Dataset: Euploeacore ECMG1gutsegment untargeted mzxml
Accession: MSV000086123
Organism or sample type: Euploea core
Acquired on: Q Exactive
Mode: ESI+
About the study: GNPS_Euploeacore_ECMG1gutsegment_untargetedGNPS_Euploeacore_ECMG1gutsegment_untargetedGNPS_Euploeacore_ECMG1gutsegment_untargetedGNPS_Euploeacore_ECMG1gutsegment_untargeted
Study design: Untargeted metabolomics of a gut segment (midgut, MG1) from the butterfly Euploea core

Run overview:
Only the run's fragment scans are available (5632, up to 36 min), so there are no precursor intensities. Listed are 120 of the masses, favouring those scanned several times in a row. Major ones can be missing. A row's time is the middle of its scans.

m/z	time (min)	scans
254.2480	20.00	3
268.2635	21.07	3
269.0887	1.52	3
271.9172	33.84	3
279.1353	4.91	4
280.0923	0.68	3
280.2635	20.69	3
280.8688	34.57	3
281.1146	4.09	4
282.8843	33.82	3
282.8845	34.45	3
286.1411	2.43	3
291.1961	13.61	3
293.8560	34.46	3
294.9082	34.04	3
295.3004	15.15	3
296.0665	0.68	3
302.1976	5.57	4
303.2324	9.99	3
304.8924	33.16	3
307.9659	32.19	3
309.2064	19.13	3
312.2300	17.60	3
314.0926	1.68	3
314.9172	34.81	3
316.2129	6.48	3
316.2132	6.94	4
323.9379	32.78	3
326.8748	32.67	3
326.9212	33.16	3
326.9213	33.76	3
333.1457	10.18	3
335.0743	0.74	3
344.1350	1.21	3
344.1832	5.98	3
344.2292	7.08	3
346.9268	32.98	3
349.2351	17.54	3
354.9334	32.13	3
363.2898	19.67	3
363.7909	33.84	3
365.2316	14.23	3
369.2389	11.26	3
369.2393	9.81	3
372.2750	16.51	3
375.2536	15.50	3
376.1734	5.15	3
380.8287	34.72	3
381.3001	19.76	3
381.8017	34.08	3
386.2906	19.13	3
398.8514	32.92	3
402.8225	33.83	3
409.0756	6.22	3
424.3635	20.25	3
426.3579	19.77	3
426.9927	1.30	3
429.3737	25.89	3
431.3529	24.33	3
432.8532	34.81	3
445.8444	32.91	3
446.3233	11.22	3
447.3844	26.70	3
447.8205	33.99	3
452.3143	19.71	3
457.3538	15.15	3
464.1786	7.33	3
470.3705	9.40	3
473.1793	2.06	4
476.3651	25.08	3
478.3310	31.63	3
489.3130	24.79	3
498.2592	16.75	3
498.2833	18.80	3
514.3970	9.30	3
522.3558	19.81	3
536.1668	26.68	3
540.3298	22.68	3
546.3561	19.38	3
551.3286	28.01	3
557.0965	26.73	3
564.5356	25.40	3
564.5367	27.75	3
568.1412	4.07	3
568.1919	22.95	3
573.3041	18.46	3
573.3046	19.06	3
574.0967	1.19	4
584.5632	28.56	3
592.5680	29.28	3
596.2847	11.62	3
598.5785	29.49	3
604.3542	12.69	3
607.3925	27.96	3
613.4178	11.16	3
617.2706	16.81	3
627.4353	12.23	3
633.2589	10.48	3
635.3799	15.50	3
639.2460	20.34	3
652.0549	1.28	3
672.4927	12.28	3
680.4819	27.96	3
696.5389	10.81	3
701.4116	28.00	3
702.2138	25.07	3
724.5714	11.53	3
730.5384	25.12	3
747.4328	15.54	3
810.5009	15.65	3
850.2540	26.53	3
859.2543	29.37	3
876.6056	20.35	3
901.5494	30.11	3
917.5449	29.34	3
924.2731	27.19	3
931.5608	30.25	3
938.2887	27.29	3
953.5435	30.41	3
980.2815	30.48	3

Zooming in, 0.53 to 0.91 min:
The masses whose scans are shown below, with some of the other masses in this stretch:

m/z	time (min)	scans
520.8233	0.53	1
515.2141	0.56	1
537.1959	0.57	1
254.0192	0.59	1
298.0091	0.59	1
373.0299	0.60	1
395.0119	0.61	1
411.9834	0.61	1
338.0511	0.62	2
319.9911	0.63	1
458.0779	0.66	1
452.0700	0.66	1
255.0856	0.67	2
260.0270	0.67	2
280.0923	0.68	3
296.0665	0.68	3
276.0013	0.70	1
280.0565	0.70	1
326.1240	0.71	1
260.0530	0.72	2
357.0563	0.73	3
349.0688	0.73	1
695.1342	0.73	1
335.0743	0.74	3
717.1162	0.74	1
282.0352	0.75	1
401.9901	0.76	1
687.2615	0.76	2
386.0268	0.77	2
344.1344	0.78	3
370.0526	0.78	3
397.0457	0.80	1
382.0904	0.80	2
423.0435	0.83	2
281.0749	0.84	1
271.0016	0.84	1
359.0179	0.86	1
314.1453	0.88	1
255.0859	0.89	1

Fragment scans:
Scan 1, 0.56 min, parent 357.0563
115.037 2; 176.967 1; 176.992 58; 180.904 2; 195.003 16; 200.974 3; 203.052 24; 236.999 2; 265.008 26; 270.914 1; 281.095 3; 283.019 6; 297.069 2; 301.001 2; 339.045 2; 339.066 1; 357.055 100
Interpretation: Likely formula C9H19O11P ([M+Na]+, ion C9H19NaO11P+).
Chance of each structure for C9H19O11P [M+Na]+:
- Glycerylphosphoinositol, O=P(O)(OCC(O)CO)OC1C(O)C(O)C(O)C(O)C1O 0.40
- O=P(O)(OC(CO)CO)OC1C(O)C(O)C(O)C(O)C1O (in silico) 0.05
- O=P(O)(OCC(O)CO)OC1OC(CO)C(O)C(O)C1O 0.04
- not listed 0.51
Peaks:
- m/z 357.055 C9H19NaO11P+ (precursor)
- m/z 283.019 C6H13NaO9P+ (C3H6O2 lost)
- m/z 265.008 C6H11NaO8P+ (C3H8O3 lost)
- m/z 203.052 C6H12NaO6+
- m/z 195.003 C3H9NaO6P+
- m/z 176.992 C3H7NaO5P+

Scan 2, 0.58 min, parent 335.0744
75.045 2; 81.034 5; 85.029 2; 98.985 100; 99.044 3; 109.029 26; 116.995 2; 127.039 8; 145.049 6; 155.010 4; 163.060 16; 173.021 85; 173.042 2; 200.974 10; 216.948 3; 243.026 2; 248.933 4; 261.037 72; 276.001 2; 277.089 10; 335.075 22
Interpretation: Elutes with scan 1, and the two masses fit one molecule, C9H19O11P, as [M+Na]+ there and [M+H]+ here. The ion is then C9H20O11P+.
Chance of each structure for C9H19O11P [M+H]+:
- Glycerylphosphoinositol, O=P(O)(OCC(O)CO)OC1C(O)C(O)C(O)C(O)C1O 0.39
- O=P(O)(OCC(O)CO)OC1OC(CO)C(O)C(O)C1O 0.04
- O=P(O)(OC(CO)CO)OC1C(O)C(O)C(O)C(O)C1O (in silico) 0.03
- not listed 0.54
Peaks:
- m/z 335.075 C9H20O11P+ (precursor)
- m/z 261.037 C6H14O9P+ (C3H6O2 lost)
- m/z 173.021 C3H10O6P+
- m/z 163.060 C6H11O5+
- m/z 155.010 C3H8O5P+
- m/z 145.049 C6H9O4+
- m/z 127.039 C6H7O3+
- m/z 109.029 C6H5O2+
- m/z 98.985 H4O4P+
- m/z 81.034 C5H5O+

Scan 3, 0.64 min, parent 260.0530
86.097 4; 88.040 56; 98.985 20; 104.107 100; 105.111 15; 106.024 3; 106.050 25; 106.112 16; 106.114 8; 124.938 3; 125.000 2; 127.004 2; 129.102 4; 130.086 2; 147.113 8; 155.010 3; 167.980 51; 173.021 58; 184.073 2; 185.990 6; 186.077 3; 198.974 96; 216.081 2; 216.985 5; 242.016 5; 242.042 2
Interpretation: Ion formula probably C6H15NO8P+. This spectrum alone may not be enough to confirm it.
Chance of each structure for C6H14NO8P [M+H]+:
- glycero-3-phosphoserine, NC(COP(=O)(O)OCC(O)CO)C(=O)O 0.44
- NC(COP(=O)(O)OC(CO)CO)C(=O)O 0.04
- not listed 0.52
Peaks:
- m/z 173.021 C3H10O6P+ (C3H5NO2 lost)
- m/z 106.050 C3H8NO3+
- m/z 104.107 C5H14NO+
- m/z 98.985 H4O4P+
- m/z 88.040 C3H6NO2+

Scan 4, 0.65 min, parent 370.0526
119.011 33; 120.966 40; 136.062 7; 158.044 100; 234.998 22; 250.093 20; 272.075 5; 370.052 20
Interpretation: C10H14N5O7P, seen as [M+Na]+. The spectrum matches adenosine 5'-monophosphate, Nc1ncnc2c1ncn2C1OC(COP(=O)(O)O)C(O)C1O (MSI level 2). Compound class: Purine nucleotides.
Peaks:
- m/z 370.052 C10H14N5NaO7P+ (precursor)
- m/z 158.044 C5H5N5Na+
- m/z 136.062 C5H6N5+ protonated adenine
- m/z 119.011 C5H4NaO2+

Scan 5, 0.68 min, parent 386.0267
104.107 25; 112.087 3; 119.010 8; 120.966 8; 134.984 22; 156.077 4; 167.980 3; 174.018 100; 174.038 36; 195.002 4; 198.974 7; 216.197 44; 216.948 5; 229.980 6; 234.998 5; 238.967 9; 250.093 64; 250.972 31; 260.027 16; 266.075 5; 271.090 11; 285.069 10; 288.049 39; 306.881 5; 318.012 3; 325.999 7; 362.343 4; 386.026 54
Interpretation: Elutes with scan 4, and together they fit one molecule, C10H14N5O7P, as [M+Na]+ there and [M+K]+ here. Tentatively adenosine 5'-monophosphate, Nc1ncnc2c1ncn2C1OC(COP(=O)(O)O)C(O)C1O (C10H14N5O7P, [M+K]+).
Chance of each structure for C10H14N5O7P [M+K]+:
- adenosine 5'-monophosphate, Nc1ncnc2c1ncn2C1OC(COP(=O)(O)O)C(O)C1O 0.58
- 3'-AMP, Nc1ncnc2c1ncn2C1OC(CO)C(OP(=O)(O)O)C1O 0.05
- not listed 0.37

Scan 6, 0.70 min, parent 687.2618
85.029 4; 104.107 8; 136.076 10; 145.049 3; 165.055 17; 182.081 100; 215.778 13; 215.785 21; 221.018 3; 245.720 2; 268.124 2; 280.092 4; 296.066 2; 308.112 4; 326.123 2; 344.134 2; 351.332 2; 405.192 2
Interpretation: Likely formula C15H21NO8 ([2M+H]+, ion C30H43N2O16+). Another ion of the same compound would help confirm this.
Peaks:
- m/z 308.112 C15H18NO6+
- m/z 182.081 C9H12NO3+
- m/z 165.055 C9H9O3+
- m/z 136.076 C8H10NO+
- m/z 104.107 C5H14NO+

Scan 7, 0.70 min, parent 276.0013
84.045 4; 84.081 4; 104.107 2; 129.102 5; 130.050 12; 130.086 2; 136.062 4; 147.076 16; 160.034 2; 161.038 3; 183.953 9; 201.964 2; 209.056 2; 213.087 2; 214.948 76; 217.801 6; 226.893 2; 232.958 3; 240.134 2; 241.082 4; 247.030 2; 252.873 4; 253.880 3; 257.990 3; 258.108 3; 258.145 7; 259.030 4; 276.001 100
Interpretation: No confident match or formula.

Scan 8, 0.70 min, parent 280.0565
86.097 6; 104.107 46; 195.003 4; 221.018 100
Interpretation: Formula candidates: C14H15ClNOS+ 0.54; C7H16NNaO7P+ 0.23. The first would be C14H14ClNOS as [M+H]+. Under C14H15ClNOS+: assigned product ions: 221.018 C12H10ClS+, 195.003 C10H8ClS+.

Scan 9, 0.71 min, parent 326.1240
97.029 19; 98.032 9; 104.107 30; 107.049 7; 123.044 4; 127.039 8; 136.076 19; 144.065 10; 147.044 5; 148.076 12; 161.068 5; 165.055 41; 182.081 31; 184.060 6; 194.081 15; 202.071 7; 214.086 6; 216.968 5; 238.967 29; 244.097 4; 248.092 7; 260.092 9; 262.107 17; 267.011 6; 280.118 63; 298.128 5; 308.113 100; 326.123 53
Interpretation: [M+H-H2O]+ of C15H21NO8; a weak lead is N-Fructosyl tyrosine, O=C(O)C(Cc1ccc(O)cc1)NCC1(O)OC(CO)C(O)C1O or something close to it. Likely class: Carboxylic acids and derivatives.
Chance of each structure for C15H21NO8 [M+H-H2O]+:
- N-Fructosyl tyrosine, O=C(O)C(Cc1ccc(O)cc1)NCC1(O)OC(CO)C(O)C1O 0.24
- N-(1-deoxy-fructopyranos-1-yl)-tyrosine betaine, O=C(O)C(Cc1ccc(O)cc1)NCC1(O)OCC(O)C(O)C1O 0.12
- O=C(O)C(Cc1ccc(O)cc1)NCC(=O)C(O)C(O)C(O)CO 0.08
- O=C(O)C(Cc1ccc(O)cc1)NC1(CO)OC(CO)C(O)C1O 0.07
- not listed 0.49
Peaks:
- m/z 326.123 C15H20NO7+ (precursor)
- m/z 308.113 C15H18NO6+ (H2O lost)
- m/z 298.128 C14H20NO6+ (CO lost)
- m/z 280.118 C14H18NO5+ (CH2O2 lost)
- m/z 262.107 C14H16NO4+ (CH2O2 + H2O lost)
- m/z 260.092 C14H14NO4+
- m/z 248.092 C13H14NO4+ (C2H6O3 lost)
- m/z 214.086 C13H12NO2+
- m/z 202.071 C8H12NO5+
- m/z 194.081 C10H12NO3+
- m/z 184.060 C8H10NO4+
- m/z 182.081 C9H12NO3+
- m/z 165.055 C9H9O3+
- m/z 148.076 C9H10NO+
- m/z 147.044 C9H7O2+
- m/z 144.065 C6H10NO3+
- m/z 136.076 C8H10NO+
- m/z 127.039 C6H7O3+
- m/z 107.049 C7H7O+
- m/z 104.107 C5H14NO+
- m/z 97.029 C5H5O2+

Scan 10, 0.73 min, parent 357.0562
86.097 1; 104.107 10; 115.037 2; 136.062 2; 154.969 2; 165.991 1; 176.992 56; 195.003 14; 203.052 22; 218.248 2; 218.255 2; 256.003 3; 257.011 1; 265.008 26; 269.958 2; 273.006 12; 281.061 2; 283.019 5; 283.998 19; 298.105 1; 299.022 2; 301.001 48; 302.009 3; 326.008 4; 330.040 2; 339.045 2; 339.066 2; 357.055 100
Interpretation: Likely formula C9H19O11P ([M+Na]+, ion C9H19NaO11P+).
Chance of each structure for C9H19O11P [M+Na]+:
- Glycerylphosphoinositol, O=P(O)(OCC(O)CO)OC1C(O)C(O)C(O)C(O)C1O 0.21
- not listed 0.79
Peaks:
- m/z 357.055 C9H19NaO11P+ (precursor)
- m/z 283.019 C6H13NaO9P+ (C3H6O2 lost)
- m/z 265.008 C6H11NaO8P+ (C3H8O3 lost)
- m/z 203.052 C6H12NaO6+
- m/z 195.003 C3H9NaO6P+
- m/z 176.992 C3H7NaO5P+

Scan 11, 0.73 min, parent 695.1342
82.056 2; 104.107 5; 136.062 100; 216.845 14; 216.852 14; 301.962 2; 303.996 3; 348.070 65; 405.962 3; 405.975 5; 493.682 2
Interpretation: Elutes with scan 4, and the two masses fit one molecule, C10H14N5O7P, as [M+Na]+ there and [2M+H]+ here. That would make the ion C20H29N10O14P2+.
Peaks:
- m/z 136.062 C5H6N5+
- m/z 104.107 C5H14NO+

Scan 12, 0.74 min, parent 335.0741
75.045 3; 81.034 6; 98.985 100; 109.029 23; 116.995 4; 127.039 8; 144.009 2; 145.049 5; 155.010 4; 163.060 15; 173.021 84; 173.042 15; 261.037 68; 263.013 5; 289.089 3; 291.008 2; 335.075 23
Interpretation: Elutes with scan 1, and together they fit one molecule, C9H19O11P, as [M+Na]+ there and [M+H]+ here. The ion is then C9H20O11P+.
Chance of each structure for C9H19O11P [M+H]+:
- Glycerylphosphoinositol, O=P(O)(OCC(O)CO)OC1C(O)C(O)C(O)C(O)C1O 0.39
- O=P(O)(OCC(O)CO)OC1OC(CO)C(O)C(O)C1O 0.04
- O=P(O)(OC(CO)CO)OC1C(O)C(O)C(O)C(O)C1O (in silico) 0.03
- not listed 0.54
Peaks:
- m/z 335.075 C9H20O11P+ (precursor)
- m/z 261.037 C6H14O9P+ (C3H6O2 lost)
- m/z 173.021 C3H10O6P+
- m/z 163.060 C6H11O5+
- m/z 145.049 C6H9O4+
- m/z 127.039 C6H7O3+
- m/z 109.029 C6H5O2+
- m/z 98.985 H4O4P+
- m/z 81.034 C5H5O+

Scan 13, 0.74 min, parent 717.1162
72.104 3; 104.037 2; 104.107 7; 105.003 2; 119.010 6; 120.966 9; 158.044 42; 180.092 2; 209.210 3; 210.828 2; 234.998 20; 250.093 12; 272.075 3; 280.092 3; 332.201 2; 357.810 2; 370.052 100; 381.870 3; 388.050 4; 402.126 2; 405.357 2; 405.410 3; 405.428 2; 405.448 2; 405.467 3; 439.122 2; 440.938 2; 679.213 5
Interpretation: Appears at about the same time as scan 4, and the two masses fit one molecule, C10H14N5O7P, as [M+Na]+ there and [2M+Na]+ here. The ion is then C20H28N10NaO14P2+.
Peaks:
- m/z 158.044 C5H5N5Na+
- m/z 119.010 C5H4NaO2+
- m/z 104.107 C5H14NO+

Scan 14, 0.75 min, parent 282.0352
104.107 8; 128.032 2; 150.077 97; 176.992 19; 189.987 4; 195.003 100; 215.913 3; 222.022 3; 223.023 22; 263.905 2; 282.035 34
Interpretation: Tentatively glycero-3-phosphoserine, NC(COP(=O)(O)OCC(O)CO)C(=O)O (C6H14NO8P, [M+Na]+). Likely class: Glycerophospholipids.
Chance of each structure for C6H14NO8P [M+Na]+:
- glycero-3-phosphoserine, NC(COP(=O)(O)OCC(O)CO)C(=O)O 0.66
- not listed 0.34
Peaks:
- m/z 282.035 C6H14NNaO8P+ (precursor)
- m/z 195.003 C3H9NaO6P+ (C3H5NO2 lost)
- m/z 176.992 C3H7NaO5P+

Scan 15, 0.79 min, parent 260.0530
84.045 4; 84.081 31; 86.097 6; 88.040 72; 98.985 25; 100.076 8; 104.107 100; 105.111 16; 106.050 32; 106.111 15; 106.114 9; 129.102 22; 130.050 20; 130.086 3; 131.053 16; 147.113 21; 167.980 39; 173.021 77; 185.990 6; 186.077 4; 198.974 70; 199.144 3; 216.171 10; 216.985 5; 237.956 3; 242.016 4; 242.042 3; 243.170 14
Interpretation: Appears at about the same time as scan 14, and the two masses fit one molecule, C6H14NO8P, as [M+Na]+ there and [M+H]+ here. Tentatively glycero-3-phosphoserine, NC(COP(=O)(O)OCC(O)CO)C(=O)O (C6H14NO8P, [M+H]+). Likely class: Glycerophospholipids.
Chance of each structure for C6H14NO8P [M+H]+:
- glycero-3-phosphoserine, NC(COP(=O)(O)OCC(O)CO)C(=O)O 0.68
- NC(COP(=O)(O)OC(CO)CO)C(=O)O 0.05
- not listed 0.27
Peaks:
- m/z 173.021 C3H10O6P+ (C3H5NO2 lost)
- m/z 130.050 C5H8NO3+
- m/z 106.050 C3H8NO3+
- m/z 104.107 C5H14NO+
- m/z 100.076 C5H10NO+
- m/z 98.985 H4O4P+
- m/z 88.040 C3H6NO2+
- m/z 86.097 C5H12N+
- m/z 84.081 C5H10N+

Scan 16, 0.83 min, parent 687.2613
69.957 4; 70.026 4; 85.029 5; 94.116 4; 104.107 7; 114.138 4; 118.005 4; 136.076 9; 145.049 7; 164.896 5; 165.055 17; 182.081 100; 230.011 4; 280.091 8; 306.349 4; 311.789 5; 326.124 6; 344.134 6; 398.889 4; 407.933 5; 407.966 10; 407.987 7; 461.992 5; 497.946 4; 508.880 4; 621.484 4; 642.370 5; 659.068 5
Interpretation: Likely formula C15H21NO8 ([2M+H]+, ion C30H43N2O16+). Likely class: Carboxylic acids and derivatives. Another ion of the same compound would help confirm this.
Peaks:
- m/z 344.134 C15H22NO8+
- m/z 326.124 C15H20NO7+
- m/z 182.081 C9H12NO3+
- m/z 165.055 C9H9O3+
- m/z 145.049 C6H9O4+
- m/z 136.076 C8H10NO+
- m/z 104.107 C5H14NO+
- m/z 85.029 C4H5O2+

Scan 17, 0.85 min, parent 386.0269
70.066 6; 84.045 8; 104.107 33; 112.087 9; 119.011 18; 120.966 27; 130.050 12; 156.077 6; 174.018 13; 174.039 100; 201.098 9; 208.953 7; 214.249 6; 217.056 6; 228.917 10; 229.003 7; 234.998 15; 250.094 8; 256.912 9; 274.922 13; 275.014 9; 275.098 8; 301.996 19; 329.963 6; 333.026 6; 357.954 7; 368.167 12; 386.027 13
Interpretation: This mass peaks at the same time as that of scan 4, and the two masses fit one molecule, C10H14N5O7P, as [M+Na]+ there and [M+K]+ here. Tentatively adenosine 5'-monophosphate, Nc1ncnc2c1ncn2C1OC(COP(=O)(O)O)C(O)C1O (C10H14N5O7P, [M+K]+). This scan alone may not settle the call.
Chance of each structure for C10H14N5O7P [M+K]+:
- adenosine 5'-monophosphate, Nc1ncnc2c1ncn2C1OC(COP(=O)(O)O)C(O)C1O 0.50
- 3'-AMP, Nc1ncnc2c1ncn2C1OC(CO)C(OP(=O)(O)O)C1O 0.04
- not listed 0.46
Peaks:
- m/z 386.027 C10H14KN5O7P+ (precursor)
- m/z 329.963 C6H6KN5O7P+ (C4H8 lost)
- m/z 229.003 C7H11KO4P+
- m/z 228.917 C4HKNO6P+•
- m/z 201.098 C7H13N4O3+
- m/z 156.077 C6H10N3O2+
- m/z 112.087 C5H10N3+
- m/z 84.045 C4H6NO+
- m/z 70.066 C4H8N+

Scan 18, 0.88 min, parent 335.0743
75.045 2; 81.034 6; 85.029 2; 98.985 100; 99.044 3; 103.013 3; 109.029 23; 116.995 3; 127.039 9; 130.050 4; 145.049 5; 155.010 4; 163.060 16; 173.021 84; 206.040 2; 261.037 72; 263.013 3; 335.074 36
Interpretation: This mass peaks at the same time as that of scan 1, and together they fit one molecule, C9H19O11P, as [M+Na]+ there and [M+H]+ here. That would make the ion C9H20O11P+.
Chance of each structure for C9H19O11P [M+H]+:
- Glycerylphosphoinositol, O=P(O)(OCC(O)CO)OC1C(O)C(O)C(O)C(O)C1O 0.39
- O=P(O)(OCC(O)CO)OC1OC(CO)C(O)C(O)C1O 0.04
- O=P(O)(OC(CO)CO)OC1C(O)C(O)C(O)C(O)C1O (in silico) 0.03
- not listed 0.54
Peaks:
- m/z 335.074 C9H20O11P+ (precursor)
- m/z 261.037 C6H14O9P+ (C3H6O2 lost)
- m/z 173.021 C3H10O6P+
- m/z 163.060 C6H11O5+
- m/z 145.049 C6H9O4+
- m/z 127.039 C6H7O3+
- m/z 109.029 C6H5O2+
- m/z 98.985 H4O4P+
- m/z 81.034 C5H5O+

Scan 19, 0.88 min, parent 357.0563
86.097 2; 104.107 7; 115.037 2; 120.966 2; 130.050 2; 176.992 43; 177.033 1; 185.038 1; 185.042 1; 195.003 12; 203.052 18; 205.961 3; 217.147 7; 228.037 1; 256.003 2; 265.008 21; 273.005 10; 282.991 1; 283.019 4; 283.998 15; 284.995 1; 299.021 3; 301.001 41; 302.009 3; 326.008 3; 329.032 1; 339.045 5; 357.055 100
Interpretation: Likely formula C9H19O11P ([M+Na]+, ion C9H19NaO11P+).
Chance of each structure for C9H19O11P [M+Na]+:
- Glycerylphosphoinositol, O=P(O)(OCC(O)CO)OC1C(O)C(O)C(O)C(O)C1O 0.21
- not listed 0.79
Peaks:
- m/z 357.055 C9H19NaO11P+ (precursor)
- m/z 339.045 C9H17NaO10P+ (H2O lost)
- m/z 283.019 C6H13NaO9P+ (C3H6O2 lost)
- m/z 265.008 C6H11NaO8P+ (C3H8O3 lost)
- m/z 203.052 C6H12NaO6+
- m/z 195.003 C3H9NaO6P+
- m/z 176.992 C3H7NaO5P+
- m/z 115.037 C3H8NaO3+

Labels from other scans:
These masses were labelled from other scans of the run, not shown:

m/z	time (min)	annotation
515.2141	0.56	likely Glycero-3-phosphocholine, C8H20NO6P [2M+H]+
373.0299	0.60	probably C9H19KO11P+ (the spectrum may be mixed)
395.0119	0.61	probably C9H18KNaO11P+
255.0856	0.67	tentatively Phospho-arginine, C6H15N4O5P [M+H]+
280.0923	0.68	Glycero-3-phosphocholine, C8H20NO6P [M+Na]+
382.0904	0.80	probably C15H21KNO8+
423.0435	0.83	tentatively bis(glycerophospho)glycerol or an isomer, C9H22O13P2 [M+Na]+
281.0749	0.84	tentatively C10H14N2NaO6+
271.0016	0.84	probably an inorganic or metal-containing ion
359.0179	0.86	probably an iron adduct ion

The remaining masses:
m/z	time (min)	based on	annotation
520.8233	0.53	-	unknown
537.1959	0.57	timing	probably [2M+Na]+ of the molecule that gives 515.2141 (likely Glycero-3-phosphocholine)
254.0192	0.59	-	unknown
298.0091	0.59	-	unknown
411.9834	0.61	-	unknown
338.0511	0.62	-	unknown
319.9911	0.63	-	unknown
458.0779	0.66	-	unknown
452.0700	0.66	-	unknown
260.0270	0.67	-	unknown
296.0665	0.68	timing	probably [M+K]+ of the molecule that gives 280.0923 (Glycero-3-phosphocholine)
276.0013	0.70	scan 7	unknown
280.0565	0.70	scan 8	unknown
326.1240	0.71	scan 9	tentatively N-Fructosyl tyrosine or an isomer, C15H21NO8 [M+H-H2O]+
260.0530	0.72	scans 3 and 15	tentatively glycero-3-phosphoserine, C6H14NO8P [M+H]+
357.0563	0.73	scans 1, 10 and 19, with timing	probably [M+Na]+ of the molecule that gives 335.0743 (C9H19O11P)
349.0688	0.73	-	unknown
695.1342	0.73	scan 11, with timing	probably [2M+H]+ of the molecule that gives 370.0526 (putatively adenosine 5'-monophosphate)
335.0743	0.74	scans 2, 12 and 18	probably C9H19O11P [M+H]+
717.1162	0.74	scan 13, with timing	probably [2M+Na]+ of the molecule that gives 370.0526 (putatively adenosine 5'-monophosphate)
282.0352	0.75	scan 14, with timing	probably [M+Na]+ of the molecule that gives 260.0530 (tentatively glycero-3-phosphoserine)
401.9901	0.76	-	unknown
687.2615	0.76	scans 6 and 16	probably C15H21NO8 [2M+H]+
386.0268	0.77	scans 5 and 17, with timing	probably [M+K]+ of the molecule that gives 370.0526 (putatively adenosine 5'-monophosphate)
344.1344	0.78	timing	probably [M+H]+ of the molecule that gives 326.1240 (tentatively N-Fructosyl tyrosine or an isomer)
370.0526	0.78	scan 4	putatively adenosine 5'-monophosphate, C10H14N5O7P [M+Na]+
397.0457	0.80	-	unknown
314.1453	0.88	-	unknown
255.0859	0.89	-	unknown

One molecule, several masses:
- At 0.56 min, 2 masses probably come from one molecule, likely Glycero-3-phosphocholine (C8H20NO6P): 515.2141 [2M+H]+ and 537.1959 [2M+Na]+.
- At 0.68 min, 2 masses probably come from one molecule, Glycero-3-phosphocholine (C8H20NO6P): 280.0923 [M+Na]+ and 296.0665 [M+K]+.
- At 0.71 min, 2 masses probably come from one molecule, tentatively N-Fructosyl tyrosine or an isomer (C15H21NO8): 326.1240 [M+H-H2O]+ and 344.1344 [M+H]+.
- At 0.72 min, 2 masses probably come from one molecule, tentatively glycero-3-phosphoserine (C6H14NO8P): 260.0530 [M+H]+ and 282.0352 [M+Na]+.
- At 0.74 min, 2 masses probably come from one molecule, C9H19O11P: 335.0743 [M+H]+ and 357.0563 [M+Na]+.
- At 0.78 min, 4 masses probably come from one molecule, putatively adenosine 5'-monophosphate (C10H14N5O7P): 370.0526 [M+Na]+, 386.0268 [M+K]+, 695.1342 [2M+H]+ and 717.1162 [2M+Na]+.